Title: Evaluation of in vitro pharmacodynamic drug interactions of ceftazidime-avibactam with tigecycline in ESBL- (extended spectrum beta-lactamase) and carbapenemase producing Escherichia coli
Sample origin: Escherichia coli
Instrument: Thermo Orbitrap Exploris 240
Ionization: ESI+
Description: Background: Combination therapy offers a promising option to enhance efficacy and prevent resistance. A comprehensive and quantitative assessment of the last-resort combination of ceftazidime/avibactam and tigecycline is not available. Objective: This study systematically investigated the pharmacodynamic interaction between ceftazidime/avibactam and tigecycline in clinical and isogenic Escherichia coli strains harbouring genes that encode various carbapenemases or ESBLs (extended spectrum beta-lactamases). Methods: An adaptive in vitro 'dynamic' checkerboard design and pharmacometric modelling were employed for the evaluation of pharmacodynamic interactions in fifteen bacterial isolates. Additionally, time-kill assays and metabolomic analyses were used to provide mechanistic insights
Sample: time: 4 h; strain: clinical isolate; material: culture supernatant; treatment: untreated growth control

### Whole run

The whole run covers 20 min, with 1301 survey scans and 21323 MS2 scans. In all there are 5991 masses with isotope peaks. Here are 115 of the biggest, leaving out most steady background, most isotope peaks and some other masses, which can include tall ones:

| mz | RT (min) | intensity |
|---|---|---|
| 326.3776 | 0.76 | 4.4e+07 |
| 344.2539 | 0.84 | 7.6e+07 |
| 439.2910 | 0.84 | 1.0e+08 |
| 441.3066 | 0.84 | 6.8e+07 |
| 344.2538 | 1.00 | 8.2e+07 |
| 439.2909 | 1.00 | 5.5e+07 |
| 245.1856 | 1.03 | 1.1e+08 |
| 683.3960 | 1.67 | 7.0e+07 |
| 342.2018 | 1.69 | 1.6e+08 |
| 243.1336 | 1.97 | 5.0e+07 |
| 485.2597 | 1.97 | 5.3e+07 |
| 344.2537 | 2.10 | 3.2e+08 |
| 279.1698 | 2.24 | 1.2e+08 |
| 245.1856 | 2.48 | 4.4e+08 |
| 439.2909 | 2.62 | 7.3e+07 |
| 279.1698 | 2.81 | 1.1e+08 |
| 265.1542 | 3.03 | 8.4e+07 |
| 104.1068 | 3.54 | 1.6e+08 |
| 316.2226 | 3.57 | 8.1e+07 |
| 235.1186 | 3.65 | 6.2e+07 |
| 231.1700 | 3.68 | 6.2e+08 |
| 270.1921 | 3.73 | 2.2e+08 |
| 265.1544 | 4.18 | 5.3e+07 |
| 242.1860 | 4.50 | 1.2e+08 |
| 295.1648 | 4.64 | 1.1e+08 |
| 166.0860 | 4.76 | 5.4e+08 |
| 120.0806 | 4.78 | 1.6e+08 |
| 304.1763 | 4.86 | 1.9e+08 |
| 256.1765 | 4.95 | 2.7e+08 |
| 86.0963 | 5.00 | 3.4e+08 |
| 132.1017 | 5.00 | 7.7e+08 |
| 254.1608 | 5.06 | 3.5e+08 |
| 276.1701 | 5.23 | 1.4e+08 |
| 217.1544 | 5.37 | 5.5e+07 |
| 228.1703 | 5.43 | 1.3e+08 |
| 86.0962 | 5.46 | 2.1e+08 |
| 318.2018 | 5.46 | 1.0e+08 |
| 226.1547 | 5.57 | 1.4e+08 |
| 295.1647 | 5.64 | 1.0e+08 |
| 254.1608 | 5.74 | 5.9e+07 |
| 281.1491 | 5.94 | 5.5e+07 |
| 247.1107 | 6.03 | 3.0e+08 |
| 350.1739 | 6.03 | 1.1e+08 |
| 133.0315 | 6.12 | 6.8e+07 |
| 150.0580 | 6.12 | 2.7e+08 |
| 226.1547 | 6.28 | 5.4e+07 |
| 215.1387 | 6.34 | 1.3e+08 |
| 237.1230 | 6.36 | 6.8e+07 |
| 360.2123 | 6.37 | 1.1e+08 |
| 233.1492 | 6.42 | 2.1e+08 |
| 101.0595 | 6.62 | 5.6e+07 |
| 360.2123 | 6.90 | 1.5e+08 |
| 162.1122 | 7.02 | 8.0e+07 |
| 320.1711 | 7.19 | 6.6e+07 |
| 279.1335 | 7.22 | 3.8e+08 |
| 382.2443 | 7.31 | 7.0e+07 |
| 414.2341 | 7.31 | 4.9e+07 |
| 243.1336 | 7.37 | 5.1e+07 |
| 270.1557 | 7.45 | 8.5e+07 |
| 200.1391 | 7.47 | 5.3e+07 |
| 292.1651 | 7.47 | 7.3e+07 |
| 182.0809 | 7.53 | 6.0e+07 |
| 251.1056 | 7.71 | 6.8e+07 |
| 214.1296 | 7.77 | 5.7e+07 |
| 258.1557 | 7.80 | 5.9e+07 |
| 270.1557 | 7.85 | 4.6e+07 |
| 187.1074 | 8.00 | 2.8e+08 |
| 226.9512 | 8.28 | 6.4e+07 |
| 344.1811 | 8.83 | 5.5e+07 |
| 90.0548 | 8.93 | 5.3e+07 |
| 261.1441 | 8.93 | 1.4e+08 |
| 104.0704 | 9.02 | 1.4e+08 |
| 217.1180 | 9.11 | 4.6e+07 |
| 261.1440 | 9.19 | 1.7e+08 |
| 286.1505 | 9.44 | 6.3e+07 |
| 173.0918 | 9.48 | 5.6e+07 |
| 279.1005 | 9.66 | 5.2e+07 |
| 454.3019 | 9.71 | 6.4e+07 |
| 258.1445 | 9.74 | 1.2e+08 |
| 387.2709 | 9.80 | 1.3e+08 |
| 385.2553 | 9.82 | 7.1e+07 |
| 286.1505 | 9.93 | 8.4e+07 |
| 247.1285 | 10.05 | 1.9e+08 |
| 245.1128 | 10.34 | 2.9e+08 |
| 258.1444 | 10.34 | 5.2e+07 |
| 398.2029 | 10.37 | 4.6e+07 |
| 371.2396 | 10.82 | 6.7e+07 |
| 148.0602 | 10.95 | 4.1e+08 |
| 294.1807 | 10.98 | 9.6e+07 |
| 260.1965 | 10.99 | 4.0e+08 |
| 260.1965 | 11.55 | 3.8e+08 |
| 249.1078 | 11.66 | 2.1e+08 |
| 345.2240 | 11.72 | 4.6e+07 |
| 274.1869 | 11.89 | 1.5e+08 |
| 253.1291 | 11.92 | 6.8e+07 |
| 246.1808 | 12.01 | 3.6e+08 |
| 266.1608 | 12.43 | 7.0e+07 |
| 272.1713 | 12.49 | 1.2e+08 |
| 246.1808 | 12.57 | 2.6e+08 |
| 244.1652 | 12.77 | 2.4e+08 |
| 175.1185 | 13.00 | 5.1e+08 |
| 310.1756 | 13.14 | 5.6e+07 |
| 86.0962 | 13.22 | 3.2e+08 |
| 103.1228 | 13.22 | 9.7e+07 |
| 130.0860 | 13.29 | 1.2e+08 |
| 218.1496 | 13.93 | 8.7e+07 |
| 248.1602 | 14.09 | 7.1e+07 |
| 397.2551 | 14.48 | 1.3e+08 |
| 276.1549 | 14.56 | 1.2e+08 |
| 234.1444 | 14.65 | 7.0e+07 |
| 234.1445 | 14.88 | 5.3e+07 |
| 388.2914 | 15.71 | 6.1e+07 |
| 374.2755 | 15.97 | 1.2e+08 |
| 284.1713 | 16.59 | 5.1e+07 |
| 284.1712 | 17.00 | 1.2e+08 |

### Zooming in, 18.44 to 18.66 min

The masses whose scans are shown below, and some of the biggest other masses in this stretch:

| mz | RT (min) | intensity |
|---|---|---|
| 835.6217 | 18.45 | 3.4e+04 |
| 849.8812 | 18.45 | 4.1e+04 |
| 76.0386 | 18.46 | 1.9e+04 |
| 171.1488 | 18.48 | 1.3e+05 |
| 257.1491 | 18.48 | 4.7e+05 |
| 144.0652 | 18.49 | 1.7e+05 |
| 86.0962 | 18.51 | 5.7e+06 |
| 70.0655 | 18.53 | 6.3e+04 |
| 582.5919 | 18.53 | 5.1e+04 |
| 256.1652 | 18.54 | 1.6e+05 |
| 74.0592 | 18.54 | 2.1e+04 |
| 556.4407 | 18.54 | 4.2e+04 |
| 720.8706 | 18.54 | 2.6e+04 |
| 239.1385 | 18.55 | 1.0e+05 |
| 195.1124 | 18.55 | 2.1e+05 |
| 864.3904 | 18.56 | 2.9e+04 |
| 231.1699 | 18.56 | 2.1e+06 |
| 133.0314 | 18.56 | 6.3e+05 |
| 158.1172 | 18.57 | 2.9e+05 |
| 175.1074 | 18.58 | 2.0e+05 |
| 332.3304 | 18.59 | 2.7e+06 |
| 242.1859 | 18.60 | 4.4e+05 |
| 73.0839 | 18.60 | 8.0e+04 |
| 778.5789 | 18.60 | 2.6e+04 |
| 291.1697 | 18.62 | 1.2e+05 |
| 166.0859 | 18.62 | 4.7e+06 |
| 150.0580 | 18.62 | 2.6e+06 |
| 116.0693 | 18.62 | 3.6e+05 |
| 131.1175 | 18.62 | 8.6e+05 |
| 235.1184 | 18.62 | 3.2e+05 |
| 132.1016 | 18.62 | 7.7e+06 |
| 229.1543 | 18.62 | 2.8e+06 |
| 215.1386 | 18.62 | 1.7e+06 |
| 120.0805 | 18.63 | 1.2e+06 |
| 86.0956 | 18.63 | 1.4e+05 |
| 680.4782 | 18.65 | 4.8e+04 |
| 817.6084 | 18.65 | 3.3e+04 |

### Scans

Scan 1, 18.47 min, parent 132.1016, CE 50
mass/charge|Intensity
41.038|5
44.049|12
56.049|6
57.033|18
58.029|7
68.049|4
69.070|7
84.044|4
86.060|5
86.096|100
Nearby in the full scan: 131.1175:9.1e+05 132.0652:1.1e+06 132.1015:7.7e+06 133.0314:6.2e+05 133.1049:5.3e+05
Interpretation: C6H13NO2, [M+H]+: Leucine or an isomer (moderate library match). CC(C)CC(N)C(=O)O Could also be Norleucine (CCCCC(N)C(=O)O).
Peak assignments:
m/z 41.038 C3H5+ loss of C3H9NO2
m/z 44.049 C2H6N+ loss of C4H8O2
m/z 69.070 C5H9+ loss of CH5NO2
m/z 86.096 C5H12N+ loss of CH2O2

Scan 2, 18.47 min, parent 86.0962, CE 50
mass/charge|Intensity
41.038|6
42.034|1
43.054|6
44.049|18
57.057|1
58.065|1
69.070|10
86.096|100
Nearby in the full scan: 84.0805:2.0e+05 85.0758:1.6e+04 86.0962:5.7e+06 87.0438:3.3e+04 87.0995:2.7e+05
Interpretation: Composition C5H12N+; not identified further. May be an in-source fragment.
Peak assignments:
m/z 41.038 C3H5+ loss of C2H7N
m/z 42.034 C2H4N+ loss of C3H8
m/z 43.054 C3H7+ loss of C2H5N
m/z 44.049 C2H6N+ loss of C3H6
m/z 58.065 C3H8N+ loss of C2H4
m/z 69.070 C5H9+ loss of NH3
m/z 86.096 precursor

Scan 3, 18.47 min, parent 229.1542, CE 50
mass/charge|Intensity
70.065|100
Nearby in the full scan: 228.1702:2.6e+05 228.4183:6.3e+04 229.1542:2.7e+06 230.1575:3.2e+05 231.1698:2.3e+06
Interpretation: Composition C11H21N2O3+; not identified further.
Peak assignments:
m/z 70.065 C4H8N+ loss of C7H13NO3
Structure candidates for C11H20N2O3 [M+H]+, most likely first:
15% Pro-ile, CCC(C)C(NC(=O)C1CCCN1)C(=O)O
85% other

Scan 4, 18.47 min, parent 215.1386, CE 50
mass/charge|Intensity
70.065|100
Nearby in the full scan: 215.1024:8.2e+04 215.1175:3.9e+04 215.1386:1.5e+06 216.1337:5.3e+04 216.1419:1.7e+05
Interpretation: Ion C10H19N2O3+, likely [M+H]+ of C10H18N2O3; structure open. Likely class: Carboxylic acids and derivatives.
Peak assignments:
m/z 70.065 C4H8N+ loss of C6H11NO3
Structure candidates for C10H18N2O3 [M+H]+, most likely first:
26% H-Pro-Val-OH, CC(C)C(NC(=O)C1CCCN1)C(=O)O
74% other

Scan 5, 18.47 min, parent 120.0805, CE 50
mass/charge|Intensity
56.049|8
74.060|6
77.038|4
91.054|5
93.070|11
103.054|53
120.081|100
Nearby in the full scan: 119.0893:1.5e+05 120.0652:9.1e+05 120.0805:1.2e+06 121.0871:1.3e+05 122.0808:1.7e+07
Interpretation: Composition C8H10N+; not identified further. May be an in-source fragment.
Peak assignments:
m/z 56.049 C3H6N+ loss of C5H4
m/z 77.038 C6H5+ loss of C2H5N
m/z 91.054 C7H7+ loss of CH3N
m/z 93.070 C7H9+ loss of HCN
m/z 103.054 C8H7+ loss of NH3
m/z 120.081 precursor

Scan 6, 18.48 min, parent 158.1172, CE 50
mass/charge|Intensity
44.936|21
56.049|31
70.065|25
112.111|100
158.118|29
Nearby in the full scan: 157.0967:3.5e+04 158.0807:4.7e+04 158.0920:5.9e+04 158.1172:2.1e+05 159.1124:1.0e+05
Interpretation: Ion C8H16NO2+, likely [M+H]+ of C8H15NO2; structure open. Likely class: Carboxylic acids and derivatives.
Peak assignments:
m/z 56.049 C3H6N+ loss of C5H10O2
m/z 70.065 C4H8N+ loss of C4H8O2
m/z 112.111 C7H14N+ loss of CH2O2
m/z 158.118 precursor

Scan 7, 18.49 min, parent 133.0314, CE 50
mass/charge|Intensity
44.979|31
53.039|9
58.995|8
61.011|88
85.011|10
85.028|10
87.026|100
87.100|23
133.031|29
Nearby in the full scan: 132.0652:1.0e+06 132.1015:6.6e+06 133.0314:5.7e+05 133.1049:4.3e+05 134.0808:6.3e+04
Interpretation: Composition C5H9O2S+; not identified further.
Peak assignments:
m/z 44.979 CHS+ loss of C4H8O2
m/z 53.039 C4H5+ loss of CH4O2S
m/z 58.995 C2H3S+ loss of C3H6O2
m/z 61.011 C2H5S+ loss of C3H4O2
m/z 85.011 C4H5S+ loss of CH4O2
m/z 85.028 C4H5O2+ loss of CH4S
m/z 87.026 C4H7S+ loss of CH2O2
m/z 133.031 precursor

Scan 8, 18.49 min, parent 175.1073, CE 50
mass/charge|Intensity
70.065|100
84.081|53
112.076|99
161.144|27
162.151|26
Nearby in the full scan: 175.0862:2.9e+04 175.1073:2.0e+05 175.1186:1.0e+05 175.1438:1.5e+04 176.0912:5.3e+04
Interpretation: Ion C7H15N2O3+, likely [M+H]+ of C7H14N2O3; structure open. Likely class: Carboxylic acids and derivatives.
Peak assignments:
m/z 70.065 C4H8N+ loss of C3H7NO3
m/z 84.081 C5H10N+ loss of C2H5NO3
m/z 112.076 C6H10NO+ loss of CH5NO2

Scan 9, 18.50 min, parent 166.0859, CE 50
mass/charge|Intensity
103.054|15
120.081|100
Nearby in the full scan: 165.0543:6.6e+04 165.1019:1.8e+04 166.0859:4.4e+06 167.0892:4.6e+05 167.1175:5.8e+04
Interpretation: Neutral formula C9H11NO2 ([M+H]+); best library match Phenylalanine, SMILES NC(Cc1ccccc1)C(=O)O.
Peak assignments:
m/z 103.054 C8H7+ loss of CH5NO2
m/z 120.081 C8H10N+ loss of CH2O2

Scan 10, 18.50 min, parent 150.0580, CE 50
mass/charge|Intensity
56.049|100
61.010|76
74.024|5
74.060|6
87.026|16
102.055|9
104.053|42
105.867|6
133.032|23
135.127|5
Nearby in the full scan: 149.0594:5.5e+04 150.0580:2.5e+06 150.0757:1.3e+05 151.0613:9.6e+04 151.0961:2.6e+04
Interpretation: Putatively Methionine (C5H11NO2S, [M+H]+): CSCCC(N)C(=O)O. Class: Carboxylic acids and derivatives.
Peak assignments:
m/z 56.049 C3H6N+ loss of C2H6O2S
m/z 61.010 C2H5S+ loss of C3H7NO2
m/z 74.024 C2H4NO2+ loss of C3H8S
m/z 74.060 C3H8NO+ loss of C2H4OS
m/z 87.026 C4H7S+ loss of CH5NO2
m/z 102.055 C4H8NO2+ loss of CH4S
m/z 104.053 C4H10NS+ loss of CH2O2
m/z 133.032 C5H9O2S+ loss of NH3

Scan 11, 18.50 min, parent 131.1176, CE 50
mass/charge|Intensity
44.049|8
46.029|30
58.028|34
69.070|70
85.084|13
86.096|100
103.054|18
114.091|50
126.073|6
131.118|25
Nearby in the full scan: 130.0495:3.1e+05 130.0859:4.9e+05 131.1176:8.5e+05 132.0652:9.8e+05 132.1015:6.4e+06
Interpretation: Ion C6H15N2O+, likely [M+H]+ of C6H14N2O; structure open. Likely class: Carboxylic acids and derivatives.
Peak assignments:
m/z 44.049 C2H6N+ loss of C4H9NO
m/z 46.029 CH4NO+ loss of C5H11N
m/z 58.028 C2H4NO+ loss of C4H11N
m/z 69.070 C5H9+ loss of CH6N2O
m/z 86.096 C5H12N+ loss of CH3NO
m/z 114.091 C6H12NO+ loss of NH3
m/z 131.118 precursor
Structure candidates for C6H14N2O [M+H]+, most likely first:
45% N-(5-aminopentyl)formamide, NCCCCCNC=O
55% other

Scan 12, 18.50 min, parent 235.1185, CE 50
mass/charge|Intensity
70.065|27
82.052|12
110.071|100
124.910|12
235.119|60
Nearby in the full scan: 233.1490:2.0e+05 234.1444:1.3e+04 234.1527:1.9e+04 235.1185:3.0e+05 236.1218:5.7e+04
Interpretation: [M+H]+ of C11H14N4O2: Cyclo(his-pro), O=C1C(Cc2cnc[nH]2)N=C(O)C2CCCN12. Likely class: Carboxylic acids and derivatives.
Peak assignments:
m/z 70.065 C4H8N+ pyrrolinium (proline/pyrrolidine immonium)
m/z 110.071 C5H8N3+ histidine immonium
m/z 235.119 precursor
Structure candidates for C11H14N4O2 [M+H]+, most likely first:
96% Cyclo(his-pro), O=C1C(Cc2cnc[nH]2)N=C(O)C2CCCN12
4% other

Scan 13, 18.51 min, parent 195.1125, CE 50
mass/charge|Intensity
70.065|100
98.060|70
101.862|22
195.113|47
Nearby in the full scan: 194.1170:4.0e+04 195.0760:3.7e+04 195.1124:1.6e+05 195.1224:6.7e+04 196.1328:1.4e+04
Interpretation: Composition C10H15N2O2+; not identified further.
Peak assignments:
m/z 70.065 C4H8N+ loss of C6H7NO2
m/z 98.060 C5H8NO+ loss of C5H7NO
m/z 195.113 precursor

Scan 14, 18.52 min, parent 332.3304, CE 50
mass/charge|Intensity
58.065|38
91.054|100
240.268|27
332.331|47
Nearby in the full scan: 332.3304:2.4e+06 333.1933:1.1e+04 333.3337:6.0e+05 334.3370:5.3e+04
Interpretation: Composition C23H42N+; not identified further. Likely class: Benzene and substituted derivatives.
Peak assignments:
m/z 58.065 C3H8N+
m/z 91.054 C7H7+
m/z 240.268 C16H34N+ loss of C7H8
m/z 332.331 precursor

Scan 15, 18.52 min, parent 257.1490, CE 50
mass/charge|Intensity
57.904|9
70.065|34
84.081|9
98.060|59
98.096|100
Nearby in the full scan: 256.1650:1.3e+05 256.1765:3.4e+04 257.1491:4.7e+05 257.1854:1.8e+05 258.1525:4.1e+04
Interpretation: Ion C12H21N2O4+, likely [M+H]+ of C12H20N2O4; structure open. Likely class: Carboxylic acids and derivatives.
Peak assignments:
m/z 70.065 C4H8N+ loss of C8H13NO4
m/z 84.081 C5H10N+ loss of C7H11NO4
m/z 98.060 C5H8NO+ loss of C7H13NO3
m/z 98.096 C6H12N+ loss of C6H9NO4
Structure candidates for C12H20N2O4 [M+H]+, most likely first:
10% CCC(C)C(NC(=O)CN1CCCC1=O)C(=O)O
6% CC(C)CC(NC(=O)C1CCCN1C=O)C(=O)O (in silico)
5% CCC(C)C(NC(=O)C1CCCN1C=O)C(=O)O (in silico)
3% CC(C)CC(NC(=O)CN1CCCC1=O)C(=O)O
76% other

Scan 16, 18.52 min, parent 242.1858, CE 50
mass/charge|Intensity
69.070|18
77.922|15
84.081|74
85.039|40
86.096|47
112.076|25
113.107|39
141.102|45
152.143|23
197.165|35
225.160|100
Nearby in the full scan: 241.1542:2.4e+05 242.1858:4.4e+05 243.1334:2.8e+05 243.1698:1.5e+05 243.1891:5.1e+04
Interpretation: Ion C12H24N3O2+, likely [M+H]+ of C12H23N3O2; structure open.
Peak assignments:
m/z 69.070 C5H9+ loss of C7H15N3O2
m/z 84.081 C5H10N+ loss of C7H14N2O2
m/z 85.039 C3H5N2O+ loss of C9H19NO
m/z 86.096 C5H12N+ loss of C7H12N2O2
m/z 112.076 C6H10NO+ loss of C6H14N2O
m/z 113.107 C6H13N2+ loss of C6H11NO2
m/z 141.102 C7H13N2O+ loss of C5H11NO
m/z 152.143 C10H18N+ loss of C2H6N2O2
m/z 197.165 C11H21N2O+ loss of CH3NO
m/z 225.160 C12H21N2O2+ loss of NH3
Structure candidates for C12H23N3O2 [M+H]+, most likely first:
34% 3-(4-aminobutyl)-6-(2-methylpropyl)piperazine-2,5-dione, CC(C)CC1NC(=O)C(CCCCN)NC1=O
12% 3-(4-aminobutyl)-6-[(2S)-butan-2-yl]piperazine-2,5-dione, CCC(C)C1NC(=O)C(CCCCN)NC1=O (in silico)
54% other

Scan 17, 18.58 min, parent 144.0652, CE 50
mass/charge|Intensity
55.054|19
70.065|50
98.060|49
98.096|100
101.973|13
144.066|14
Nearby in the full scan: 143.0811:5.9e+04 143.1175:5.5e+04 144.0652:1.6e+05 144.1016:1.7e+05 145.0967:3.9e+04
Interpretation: Ion C6H10NO3+, likely [M+H]+ of C6H9NO3; structure open. The spectrum may be mixed.
Peak assignments:
m/z 55.054 C4H7+ loss of C2H3NO3
m/z 70.065 C4H8N+ loss of C2H2O3
m/z 98.060 C5H8NO+ loss of CH2O2
m/z 144.066 precursor

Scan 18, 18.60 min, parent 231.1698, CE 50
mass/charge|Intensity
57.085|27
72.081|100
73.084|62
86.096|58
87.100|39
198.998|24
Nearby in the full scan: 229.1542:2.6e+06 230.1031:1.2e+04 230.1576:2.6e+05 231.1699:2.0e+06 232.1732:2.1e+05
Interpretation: Ion C11H23N2O3+, likely [M+H]+ of C11H22N2O3; structure open. Likely class: Carboxylic acids and derivatives.
Peak assignments:
m/z 72.081 C4H10N+ loss of C7H13NO3
m/z 86.096 C5H12N+ loss of C6H11NO3
Structure candidates for C11H22N2O3 [M+H]+, most likely first:
13% Valylleucine, CC(C)CC(NC(=O)C(N)C(C)C)C(=O)O
9% ValylIsoleucine, CCC(C)C(NC(=O)C(N)C(C)C)C(=O)O
78% other

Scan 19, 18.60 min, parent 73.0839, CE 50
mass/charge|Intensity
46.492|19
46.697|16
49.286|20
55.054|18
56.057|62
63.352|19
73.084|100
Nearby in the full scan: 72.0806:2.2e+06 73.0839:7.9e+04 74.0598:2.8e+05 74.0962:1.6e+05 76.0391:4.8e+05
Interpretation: Composition C4H10N+; not identified further. What was isolated is the M+1 isotope of that ion.

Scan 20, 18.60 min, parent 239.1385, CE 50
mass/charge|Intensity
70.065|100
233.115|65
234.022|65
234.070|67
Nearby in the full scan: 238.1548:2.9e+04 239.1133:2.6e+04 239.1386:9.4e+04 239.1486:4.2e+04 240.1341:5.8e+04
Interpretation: Tentative composition C12H19N2O3+. Much of the strong signal is not assigned to this ion.

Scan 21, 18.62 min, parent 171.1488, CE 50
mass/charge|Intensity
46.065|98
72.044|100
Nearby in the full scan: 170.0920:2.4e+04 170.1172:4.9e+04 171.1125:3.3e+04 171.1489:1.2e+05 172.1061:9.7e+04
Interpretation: Ion C9H19N2O+, likely [M+H]+ of C9H18N2O; structure open. A better scan would help confirm this.
Peak assignments:
m/z 46.065 C2H8N+ loss of C7H11NO
m/z 72.044 C3H6NO+ loss of C6H13N
Structure candidates for C9H18N2O [M+H]+, most likely first:
14% 3-Cyclohexyl-1,1-dimethylurea, CN(C)C(=O)NC1CCCCC1
86% other

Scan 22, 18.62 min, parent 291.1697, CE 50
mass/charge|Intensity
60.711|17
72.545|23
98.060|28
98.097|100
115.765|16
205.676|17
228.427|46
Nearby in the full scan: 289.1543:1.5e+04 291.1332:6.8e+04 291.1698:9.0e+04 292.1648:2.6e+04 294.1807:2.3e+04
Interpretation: Ion C16H23N2O3+, likely [M+H]+ of C16H22N2O3; structure open.
Peak assignments:
m/z 98.060 C5H8NO+ loss of C11H15NO2
m/z 98.097 C6H12N+ loss of C10H11NO3
Structure candidates for C16H22N2O3 [M+H]+, most likely first:
38% ethyl piperidinoacetylaminobenzoate, CCOC(=O)c1ccc(NC(=O)CN2CCCCC2)cc1
62% other

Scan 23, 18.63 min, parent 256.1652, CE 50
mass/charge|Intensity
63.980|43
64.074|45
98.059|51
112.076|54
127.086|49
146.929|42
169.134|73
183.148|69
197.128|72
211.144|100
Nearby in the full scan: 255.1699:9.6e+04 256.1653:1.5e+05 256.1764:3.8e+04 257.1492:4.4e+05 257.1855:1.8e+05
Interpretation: Tentative composition C12H22N3O3+. Likely class: Carboxylic acids and derivatives.
Peak assignments:
m/z 98.059 C5H8NO+ loss of C7H14N2O2
m/z 112.076 C6H10NO+ loss of C6H12N2O2
m/z 127.086 C6H11N2O+ loss of C6H11NO2
m/z 169.134 C9H17N2O+ loss of C3H5NO2
m/z 183.148 C10H19N2O+ loss of C2H3NO2
m/z 197.128 C10H17N2O2+ loss of C2H5NO
m/z 211.144 C11H19N2O2+ loss of CH3NO
Structure candidates for C12H21N3O3 [M+H]+, most likely first:
11% CC(C)CN1CC2OCC(=O)N(CC(N)=O)C2C1
89% other

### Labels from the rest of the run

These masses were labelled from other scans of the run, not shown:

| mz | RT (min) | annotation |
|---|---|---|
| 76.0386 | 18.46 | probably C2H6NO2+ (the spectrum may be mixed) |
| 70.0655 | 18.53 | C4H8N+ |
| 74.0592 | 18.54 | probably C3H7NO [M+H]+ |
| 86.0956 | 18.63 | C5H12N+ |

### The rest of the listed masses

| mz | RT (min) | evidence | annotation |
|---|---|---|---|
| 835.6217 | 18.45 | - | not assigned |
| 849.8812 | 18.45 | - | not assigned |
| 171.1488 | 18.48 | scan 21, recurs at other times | probably C9H18N2O [M+H]+ (perhaps background, or a peak's tail) |
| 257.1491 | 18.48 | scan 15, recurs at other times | probably C12H20N2O4 [M+H]+ (perhaps background, or a peak's tail) |
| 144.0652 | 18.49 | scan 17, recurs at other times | probably C6H9NO3 [M+H]+ (the spectrum may be mixed) (perhaps background, or a peak's tail) |
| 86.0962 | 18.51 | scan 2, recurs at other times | C5H12N+ (perhaps background, or a peak's tail) |
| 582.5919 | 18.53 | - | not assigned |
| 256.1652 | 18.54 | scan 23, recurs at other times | tentatively C12H22N3O3+ (perhaps background, or a peak's tail) |
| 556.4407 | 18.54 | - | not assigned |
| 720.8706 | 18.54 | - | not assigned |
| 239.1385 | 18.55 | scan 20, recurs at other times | tentatively C12H19N2O3+ (the spectrum may be mixed) (perhaps background, or a peak's tail) |
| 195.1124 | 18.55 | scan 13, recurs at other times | C10H15N2O2+ (perhaps background, or a peak's tail) |
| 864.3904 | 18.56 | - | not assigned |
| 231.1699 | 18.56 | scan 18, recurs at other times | probably C11H22N2O3 [M+H]+ (perhaps background, or a peak's tail) |
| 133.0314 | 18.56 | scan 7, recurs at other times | C5H9O2S+ (perhaps background, or a peak's tail) |
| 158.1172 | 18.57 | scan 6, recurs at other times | probably C8H15NO2 [M+H]+ (perhaps background, or a peak's tail) |
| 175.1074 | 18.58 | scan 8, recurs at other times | probably C7H14N2O3 [M+H]+ (perhaps background, or a peak's tail) |
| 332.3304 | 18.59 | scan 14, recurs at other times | C23H42N+ (perhaps background, or a peak's tail) |
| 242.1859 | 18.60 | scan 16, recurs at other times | probably C12H23N3O2 [M+H]+ (perhaps background, or a peak's tail) |
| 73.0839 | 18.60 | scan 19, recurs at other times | perhaps an isotope peak of C4H10N+ (perhaps background, or a peak's tail) |
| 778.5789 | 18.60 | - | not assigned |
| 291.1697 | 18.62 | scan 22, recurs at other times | probably C16H22N2O3 [M+H]+ (perhaps background, or a peak's tail) |
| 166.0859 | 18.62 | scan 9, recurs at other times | putatively Phenylalanine, C9H11NO2 [M+H]+ (perhaps background, or a peak's tail) |
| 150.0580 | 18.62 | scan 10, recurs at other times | putatively Methionine, C5H11NO2S [M+H]+ (perhaps background, or a peak's tail) |
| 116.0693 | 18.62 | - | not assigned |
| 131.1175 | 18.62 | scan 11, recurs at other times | probably C6H14N2O [M+H]+ (perhaps background, or a peak's tail) |
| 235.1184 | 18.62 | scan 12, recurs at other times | Cyclo(his-pro), C11H14N4O2 [M+H]+ (perhaps background, or a peak's tail) |
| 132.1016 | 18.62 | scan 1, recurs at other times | tentatively Leucine or an isomer, C6H13NO2 [M+H]+ (perhaps background, or a peak's tail) |
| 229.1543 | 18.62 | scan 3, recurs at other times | C11H21N2O3+ (perhaps background, or a peak's tail) |
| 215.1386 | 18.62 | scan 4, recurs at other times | probably C10H18N2O3 [M+H]+ (perhaps background, or a peak's tail) |
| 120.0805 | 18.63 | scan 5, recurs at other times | C8H10N+ (perhaps background, or a peak's tail) |
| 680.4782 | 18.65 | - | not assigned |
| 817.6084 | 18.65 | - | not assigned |